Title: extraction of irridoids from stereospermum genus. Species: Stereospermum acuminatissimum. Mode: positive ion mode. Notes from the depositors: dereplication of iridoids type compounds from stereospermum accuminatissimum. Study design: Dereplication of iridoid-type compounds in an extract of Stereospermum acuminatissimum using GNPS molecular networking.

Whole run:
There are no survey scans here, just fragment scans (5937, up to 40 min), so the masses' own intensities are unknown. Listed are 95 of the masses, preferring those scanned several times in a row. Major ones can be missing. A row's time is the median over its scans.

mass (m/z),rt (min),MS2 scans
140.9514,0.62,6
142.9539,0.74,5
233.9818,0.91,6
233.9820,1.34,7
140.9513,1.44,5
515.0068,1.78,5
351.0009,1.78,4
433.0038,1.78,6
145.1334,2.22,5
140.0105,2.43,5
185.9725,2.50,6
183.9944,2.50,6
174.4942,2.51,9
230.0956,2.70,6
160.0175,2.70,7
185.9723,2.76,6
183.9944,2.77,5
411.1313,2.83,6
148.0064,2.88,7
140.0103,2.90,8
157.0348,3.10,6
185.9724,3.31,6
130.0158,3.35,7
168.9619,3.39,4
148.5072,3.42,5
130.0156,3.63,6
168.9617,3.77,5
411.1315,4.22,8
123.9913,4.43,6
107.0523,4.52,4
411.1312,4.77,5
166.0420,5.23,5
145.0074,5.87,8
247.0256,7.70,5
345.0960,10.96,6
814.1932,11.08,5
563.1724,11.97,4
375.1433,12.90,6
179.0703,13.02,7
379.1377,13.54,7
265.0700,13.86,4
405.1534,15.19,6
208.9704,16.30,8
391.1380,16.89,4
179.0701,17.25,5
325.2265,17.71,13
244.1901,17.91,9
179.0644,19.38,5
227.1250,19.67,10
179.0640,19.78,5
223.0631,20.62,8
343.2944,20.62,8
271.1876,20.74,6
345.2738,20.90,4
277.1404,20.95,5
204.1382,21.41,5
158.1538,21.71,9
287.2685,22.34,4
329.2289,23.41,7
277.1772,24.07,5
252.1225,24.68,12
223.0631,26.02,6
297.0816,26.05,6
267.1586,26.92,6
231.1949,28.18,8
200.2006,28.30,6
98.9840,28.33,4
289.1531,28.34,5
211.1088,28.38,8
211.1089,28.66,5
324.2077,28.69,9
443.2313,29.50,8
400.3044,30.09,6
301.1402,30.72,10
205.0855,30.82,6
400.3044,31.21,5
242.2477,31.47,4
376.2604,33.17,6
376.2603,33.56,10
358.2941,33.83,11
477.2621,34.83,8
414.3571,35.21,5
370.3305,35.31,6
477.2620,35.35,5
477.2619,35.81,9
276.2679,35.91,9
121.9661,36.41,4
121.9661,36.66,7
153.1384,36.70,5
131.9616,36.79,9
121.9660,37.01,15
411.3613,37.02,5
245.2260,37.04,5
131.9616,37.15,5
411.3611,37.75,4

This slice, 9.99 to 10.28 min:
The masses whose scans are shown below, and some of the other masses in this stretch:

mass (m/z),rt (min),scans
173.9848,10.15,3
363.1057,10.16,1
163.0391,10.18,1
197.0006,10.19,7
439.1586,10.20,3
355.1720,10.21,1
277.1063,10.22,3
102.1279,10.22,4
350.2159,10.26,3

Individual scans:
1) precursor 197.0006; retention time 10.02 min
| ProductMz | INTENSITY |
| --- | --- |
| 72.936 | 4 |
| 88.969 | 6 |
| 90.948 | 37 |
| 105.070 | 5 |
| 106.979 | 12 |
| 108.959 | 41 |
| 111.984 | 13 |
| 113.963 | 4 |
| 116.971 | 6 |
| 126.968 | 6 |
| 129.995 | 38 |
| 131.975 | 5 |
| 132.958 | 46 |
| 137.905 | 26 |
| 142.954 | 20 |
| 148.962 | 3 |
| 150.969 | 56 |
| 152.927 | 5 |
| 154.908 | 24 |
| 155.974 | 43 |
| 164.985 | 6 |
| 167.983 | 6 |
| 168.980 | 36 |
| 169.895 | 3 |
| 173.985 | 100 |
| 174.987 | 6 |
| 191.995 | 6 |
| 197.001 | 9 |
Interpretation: Likely inorganic or metal-containing ion. A better scan would help confirm this. Estimated probability 0.78.

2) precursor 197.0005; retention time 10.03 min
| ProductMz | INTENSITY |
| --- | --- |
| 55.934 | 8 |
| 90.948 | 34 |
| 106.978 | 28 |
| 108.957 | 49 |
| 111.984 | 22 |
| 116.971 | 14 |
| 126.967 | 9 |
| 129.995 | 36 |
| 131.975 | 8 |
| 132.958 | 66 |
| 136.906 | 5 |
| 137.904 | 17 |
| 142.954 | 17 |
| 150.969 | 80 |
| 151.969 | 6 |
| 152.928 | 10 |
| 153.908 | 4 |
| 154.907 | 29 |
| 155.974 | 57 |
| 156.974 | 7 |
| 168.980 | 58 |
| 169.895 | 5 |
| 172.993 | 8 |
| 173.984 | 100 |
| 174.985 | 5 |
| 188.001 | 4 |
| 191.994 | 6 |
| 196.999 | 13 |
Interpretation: Likely inorganic or metal-containing ion. Estimated probability 0.80.

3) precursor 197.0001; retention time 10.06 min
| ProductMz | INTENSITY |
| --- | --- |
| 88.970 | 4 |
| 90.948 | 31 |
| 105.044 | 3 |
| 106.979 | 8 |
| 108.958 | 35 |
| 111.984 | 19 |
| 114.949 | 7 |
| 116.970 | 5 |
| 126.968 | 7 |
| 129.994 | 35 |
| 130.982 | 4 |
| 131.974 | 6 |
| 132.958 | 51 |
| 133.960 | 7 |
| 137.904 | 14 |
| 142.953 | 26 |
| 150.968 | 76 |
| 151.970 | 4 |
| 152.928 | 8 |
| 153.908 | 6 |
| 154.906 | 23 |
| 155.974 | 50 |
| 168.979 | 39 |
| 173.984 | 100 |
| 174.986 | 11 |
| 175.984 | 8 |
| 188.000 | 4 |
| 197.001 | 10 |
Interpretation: Likely inorganic or metal-containing ion. Estimated probability 0.80.

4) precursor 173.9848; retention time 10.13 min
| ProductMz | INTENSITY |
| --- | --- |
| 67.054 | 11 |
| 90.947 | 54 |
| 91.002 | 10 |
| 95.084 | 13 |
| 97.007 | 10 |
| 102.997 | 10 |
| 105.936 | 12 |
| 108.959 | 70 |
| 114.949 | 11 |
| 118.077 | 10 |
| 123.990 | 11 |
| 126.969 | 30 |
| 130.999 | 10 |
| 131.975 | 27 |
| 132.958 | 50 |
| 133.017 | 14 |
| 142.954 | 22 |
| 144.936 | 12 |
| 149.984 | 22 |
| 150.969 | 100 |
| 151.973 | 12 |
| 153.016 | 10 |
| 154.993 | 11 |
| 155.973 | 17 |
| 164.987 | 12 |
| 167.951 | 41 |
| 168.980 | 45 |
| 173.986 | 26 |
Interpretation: Likely inorganic or metal-containing ion. Estimated probability 0.80.

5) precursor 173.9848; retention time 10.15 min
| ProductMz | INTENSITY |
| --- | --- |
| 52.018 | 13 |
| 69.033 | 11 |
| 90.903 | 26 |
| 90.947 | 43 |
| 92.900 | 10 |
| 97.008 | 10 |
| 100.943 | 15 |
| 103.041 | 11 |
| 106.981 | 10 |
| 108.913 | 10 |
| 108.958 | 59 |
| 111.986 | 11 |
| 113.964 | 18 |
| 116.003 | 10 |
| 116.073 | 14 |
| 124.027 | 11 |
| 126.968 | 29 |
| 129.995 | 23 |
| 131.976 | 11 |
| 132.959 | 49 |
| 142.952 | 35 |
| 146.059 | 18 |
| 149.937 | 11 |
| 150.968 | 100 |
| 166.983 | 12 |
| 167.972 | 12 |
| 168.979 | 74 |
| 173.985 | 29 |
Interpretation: Likely inorganic or metal-containing ion. Estimated probability 0.80.

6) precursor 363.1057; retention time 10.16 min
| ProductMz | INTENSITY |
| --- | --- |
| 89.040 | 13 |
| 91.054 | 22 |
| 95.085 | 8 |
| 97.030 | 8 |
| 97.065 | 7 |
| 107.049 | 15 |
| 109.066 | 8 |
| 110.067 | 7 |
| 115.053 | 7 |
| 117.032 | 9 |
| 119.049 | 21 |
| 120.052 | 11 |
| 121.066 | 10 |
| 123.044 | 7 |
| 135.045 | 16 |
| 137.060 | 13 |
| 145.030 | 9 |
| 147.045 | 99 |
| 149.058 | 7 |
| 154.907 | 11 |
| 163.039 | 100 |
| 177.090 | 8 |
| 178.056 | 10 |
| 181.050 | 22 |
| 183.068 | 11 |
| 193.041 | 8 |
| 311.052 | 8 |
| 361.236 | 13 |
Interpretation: Composition C18H19O8+; not identified further. Estimated probability 0.93.
Assigned peaks:
  91.054: C7H7+
  95.085: C7H11+
  97.065: C6H9O+
  107.049: C7H7O+
  119.049: C8H7O+
  121.066: C8H9O+
  123.044: C7H7O2+
  135.045: C8H7O2+
  137.060: C8H9O2+
  147.045: C9H7O2+
  163.039: C9H7O3+
  181.050: C9H9O4+

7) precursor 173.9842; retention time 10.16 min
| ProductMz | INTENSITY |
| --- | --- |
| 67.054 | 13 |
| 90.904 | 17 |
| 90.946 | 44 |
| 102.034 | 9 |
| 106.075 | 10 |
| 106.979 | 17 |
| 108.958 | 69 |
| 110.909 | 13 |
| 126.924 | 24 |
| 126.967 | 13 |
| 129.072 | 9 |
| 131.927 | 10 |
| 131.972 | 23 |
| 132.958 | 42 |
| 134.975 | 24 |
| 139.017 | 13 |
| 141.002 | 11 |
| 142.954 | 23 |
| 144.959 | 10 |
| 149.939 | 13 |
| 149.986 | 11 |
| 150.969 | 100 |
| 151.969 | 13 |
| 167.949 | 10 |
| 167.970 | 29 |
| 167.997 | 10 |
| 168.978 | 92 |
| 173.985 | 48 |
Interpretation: Likely inorganic or metal-containing ion. Estimated probability 0.80.

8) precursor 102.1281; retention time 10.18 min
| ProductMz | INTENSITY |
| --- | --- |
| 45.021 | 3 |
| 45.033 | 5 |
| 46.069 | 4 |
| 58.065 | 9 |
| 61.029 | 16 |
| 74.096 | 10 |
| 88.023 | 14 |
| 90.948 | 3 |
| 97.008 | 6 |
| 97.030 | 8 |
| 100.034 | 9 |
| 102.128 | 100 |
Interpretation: Losses from the precursor: C2H4 to 74.096. Fragments with one fitting formula: 74.096 C4H12N+, 58.065 C3H8N+.

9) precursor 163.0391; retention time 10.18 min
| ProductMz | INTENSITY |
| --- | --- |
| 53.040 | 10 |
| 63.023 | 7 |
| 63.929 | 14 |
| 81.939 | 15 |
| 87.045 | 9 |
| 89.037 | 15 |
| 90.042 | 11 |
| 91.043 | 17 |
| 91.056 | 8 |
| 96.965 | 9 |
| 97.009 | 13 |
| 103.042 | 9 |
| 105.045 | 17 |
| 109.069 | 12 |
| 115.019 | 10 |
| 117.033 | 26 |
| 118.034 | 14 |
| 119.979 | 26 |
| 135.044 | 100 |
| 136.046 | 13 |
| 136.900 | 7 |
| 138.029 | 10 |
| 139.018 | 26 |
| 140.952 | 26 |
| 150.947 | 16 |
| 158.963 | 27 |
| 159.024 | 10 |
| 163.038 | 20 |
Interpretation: Losses from the precursor: CO to 135.044, CH2O2 to 117.033. Fragments with one fitting formula: 105.045 C6H5N2+, 87.045 C4H7O2+, 63.023 C5H3+.

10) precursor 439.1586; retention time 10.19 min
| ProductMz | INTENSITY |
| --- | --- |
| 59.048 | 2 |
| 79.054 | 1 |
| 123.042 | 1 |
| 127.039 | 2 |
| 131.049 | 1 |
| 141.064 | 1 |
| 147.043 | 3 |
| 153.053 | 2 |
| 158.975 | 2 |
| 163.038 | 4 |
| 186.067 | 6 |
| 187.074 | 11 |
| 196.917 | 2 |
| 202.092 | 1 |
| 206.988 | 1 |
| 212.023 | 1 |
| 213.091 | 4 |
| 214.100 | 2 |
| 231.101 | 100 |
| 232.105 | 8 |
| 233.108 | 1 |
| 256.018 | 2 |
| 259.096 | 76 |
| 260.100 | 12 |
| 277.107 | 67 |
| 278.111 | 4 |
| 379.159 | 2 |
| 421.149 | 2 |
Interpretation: Likely formula C21H26O10 ([M+H]+, ion C21H27O10+). Estimated probability 0.96.
Assigned peaks:
  231.101: C14H15O3+
  259.096: C15H15O4+
  277.107: C15H17O5+

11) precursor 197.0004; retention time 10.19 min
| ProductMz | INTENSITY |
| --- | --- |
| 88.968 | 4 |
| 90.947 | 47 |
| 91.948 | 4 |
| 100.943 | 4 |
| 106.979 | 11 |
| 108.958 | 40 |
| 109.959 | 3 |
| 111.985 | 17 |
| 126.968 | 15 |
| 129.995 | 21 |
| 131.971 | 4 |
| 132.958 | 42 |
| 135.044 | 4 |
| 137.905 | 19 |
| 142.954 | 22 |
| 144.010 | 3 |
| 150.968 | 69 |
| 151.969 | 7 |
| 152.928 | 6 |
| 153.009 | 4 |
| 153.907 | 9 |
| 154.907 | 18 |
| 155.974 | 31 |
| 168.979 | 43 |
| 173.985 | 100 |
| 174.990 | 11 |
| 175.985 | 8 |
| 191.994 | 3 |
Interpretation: Likely inorganic or metal-containing ion. Estimated probability 0.80.

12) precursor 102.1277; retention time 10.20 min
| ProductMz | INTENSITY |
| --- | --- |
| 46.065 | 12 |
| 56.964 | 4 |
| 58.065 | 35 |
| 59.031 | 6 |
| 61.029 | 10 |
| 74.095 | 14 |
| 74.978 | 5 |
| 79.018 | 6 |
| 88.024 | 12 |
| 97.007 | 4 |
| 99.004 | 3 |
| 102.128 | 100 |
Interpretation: Ion formula probably C6H16N+. This spectrum alone may not be enough to confirm it.

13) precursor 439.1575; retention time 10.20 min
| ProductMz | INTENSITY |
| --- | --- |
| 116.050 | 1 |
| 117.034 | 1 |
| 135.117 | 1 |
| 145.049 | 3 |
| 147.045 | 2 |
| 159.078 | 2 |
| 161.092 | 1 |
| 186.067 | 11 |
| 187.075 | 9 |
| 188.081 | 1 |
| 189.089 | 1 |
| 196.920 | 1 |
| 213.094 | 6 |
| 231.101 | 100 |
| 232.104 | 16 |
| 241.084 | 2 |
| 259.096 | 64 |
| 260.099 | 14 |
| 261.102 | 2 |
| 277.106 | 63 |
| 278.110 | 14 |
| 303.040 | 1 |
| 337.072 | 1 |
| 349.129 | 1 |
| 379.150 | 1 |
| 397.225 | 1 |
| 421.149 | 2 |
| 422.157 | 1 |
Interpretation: Likely formula C21H26O10 ([M+H]+, ion C21H27O10+). Estimated probability 0.97.
Assigned peaks:
  186.067: C12H10O2+•
  187.075: C12H11O2+
  231.101: C14H15O3+
  259.096: C15H15O4+
  277.106: C15H17O5+

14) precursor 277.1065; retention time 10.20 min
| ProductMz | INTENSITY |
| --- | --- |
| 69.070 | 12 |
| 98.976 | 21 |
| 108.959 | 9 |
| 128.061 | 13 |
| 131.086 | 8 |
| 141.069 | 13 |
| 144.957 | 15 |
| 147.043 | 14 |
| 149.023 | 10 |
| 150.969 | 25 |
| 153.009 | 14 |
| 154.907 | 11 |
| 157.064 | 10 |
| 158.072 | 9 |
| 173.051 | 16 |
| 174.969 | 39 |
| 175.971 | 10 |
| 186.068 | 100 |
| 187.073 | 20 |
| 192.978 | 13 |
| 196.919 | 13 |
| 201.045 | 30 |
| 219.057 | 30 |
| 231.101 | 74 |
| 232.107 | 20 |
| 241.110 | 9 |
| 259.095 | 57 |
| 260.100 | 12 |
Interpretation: Composition C15H17O5+; not identified further.

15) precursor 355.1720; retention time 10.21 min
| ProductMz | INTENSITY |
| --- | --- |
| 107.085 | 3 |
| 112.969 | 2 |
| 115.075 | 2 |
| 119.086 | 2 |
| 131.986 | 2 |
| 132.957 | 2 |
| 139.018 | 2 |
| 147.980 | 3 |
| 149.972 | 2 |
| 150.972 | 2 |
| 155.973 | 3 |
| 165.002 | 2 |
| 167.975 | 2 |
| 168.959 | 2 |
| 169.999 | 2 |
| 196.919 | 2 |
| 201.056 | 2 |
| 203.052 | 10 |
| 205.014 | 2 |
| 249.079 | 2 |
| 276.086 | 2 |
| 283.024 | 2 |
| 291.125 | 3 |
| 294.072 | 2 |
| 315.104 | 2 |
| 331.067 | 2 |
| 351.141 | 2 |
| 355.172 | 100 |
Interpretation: Composition C16H28NaO7+; not identified further. Another ion of the same compound would help confirm this.

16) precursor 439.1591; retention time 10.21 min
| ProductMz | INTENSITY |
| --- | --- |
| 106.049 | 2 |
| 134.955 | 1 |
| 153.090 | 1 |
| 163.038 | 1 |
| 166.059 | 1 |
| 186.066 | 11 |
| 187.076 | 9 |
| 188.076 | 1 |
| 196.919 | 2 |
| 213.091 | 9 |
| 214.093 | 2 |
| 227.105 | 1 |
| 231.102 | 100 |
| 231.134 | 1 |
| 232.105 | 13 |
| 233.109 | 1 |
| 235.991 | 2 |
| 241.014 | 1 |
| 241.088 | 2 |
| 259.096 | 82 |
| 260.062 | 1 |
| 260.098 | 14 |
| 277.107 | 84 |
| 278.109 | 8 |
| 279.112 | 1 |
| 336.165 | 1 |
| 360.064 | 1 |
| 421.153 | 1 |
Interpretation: Likely formula C21H26O10 ([M+H]+, ion C21H27O10+). Estimated probability 0.97.
Assigned peaks:
  187.076: C12H11O2+
  213.091: C14H13O2+
  231.102: C14H15O3+
  259.096: C15H15O4+
  277.107: C15H17O5+

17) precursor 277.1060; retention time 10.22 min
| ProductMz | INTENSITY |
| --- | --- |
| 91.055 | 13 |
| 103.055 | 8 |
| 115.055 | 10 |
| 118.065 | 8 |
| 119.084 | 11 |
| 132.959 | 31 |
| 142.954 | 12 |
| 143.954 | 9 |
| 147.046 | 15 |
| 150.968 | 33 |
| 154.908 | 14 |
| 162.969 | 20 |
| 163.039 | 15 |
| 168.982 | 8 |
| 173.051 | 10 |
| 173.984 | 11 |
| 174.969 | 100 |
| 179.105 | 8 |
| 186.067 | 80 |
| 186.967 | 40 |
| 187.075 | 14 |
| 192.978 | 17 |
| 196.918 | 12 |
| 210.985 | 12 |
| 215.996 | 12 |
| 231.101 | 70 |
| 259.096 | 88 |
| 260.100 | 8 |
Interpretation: Likely formula C15H16O5 ([M+H]+, ion C15H17O5+). Much of the strong signal is not assigned to this ion.

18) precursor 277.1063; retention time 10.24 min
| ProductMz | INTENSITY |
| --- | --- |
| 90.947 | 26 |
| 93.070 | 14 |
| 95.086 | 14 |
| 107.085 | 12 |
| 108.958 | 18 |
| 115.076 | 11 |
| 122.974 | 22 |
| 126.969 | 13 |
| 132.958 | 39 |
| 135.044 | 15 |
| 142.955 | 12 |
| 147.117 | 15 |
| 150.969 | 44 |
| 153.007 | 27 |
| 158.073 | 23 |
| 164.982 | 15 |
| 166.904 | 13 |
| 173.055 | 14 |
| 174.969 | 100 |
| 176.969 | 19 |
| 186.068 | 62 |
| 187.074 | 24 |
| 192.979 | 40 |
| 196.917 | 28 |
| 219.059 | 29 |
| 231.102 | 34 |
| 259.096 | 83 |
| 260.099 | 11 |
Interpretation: Likely formula C15H16O5 ([M+H]+, ion C15H17O5+). Much of the strong signal is not assigned to this ion.

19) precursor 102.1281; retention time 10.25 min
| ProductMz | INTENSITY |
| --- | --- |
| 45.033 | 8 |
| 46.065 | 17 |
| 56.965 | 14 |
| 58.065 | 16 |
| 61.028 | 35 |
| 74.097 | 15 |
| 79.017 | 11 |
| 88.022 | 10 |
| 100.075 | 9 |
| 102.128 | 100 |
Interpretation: Losses from the precursor: C2H4 to 74.097, C4H8 to 46.065. Fragments with one fitting formula: 74.097 C4H12N+, 58.065 C3H8N+, 46.065 C2H8N+.

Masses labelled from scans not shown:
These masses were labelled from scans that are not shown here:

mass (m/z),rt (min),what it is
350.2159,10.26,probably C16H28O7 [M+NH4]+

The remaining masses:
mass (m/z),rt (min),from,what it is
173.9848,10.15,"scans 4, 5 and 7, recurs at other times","probably an inorganic or metal-containing ion (perhaps background, or a peak's tail)"
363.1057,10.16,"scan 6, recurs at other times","C18H19O8+ (perhaps background, or a peak's tail)"
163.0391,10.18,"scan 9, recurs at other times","unknown (perhaps background, or a peak's tail)"
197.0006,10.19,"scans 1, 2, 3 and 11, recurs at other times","probably an inorganic or metal-containing ion (perhaps background, or a peak's tail)"
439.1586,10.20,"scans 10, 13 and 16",probably C21H26O10 [M+H]+
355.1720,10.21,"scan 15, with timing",probably [M+Na]+ of the molecule that gives 350.2159 (C16H28O7)
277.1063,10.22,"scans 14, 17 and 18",probably C15H16O5 [M+H]+ (the spectrum may be mixed)
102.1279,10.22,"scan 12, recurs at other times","tentatively C6H16N+ (perhaps background, or a peak's tail)"

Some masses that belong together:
- At 10.26 min, 2 masses probably come from one molecule, C16H28O7: 350.2159 [M+NH4]+ and 355.1720 [M+Na]+.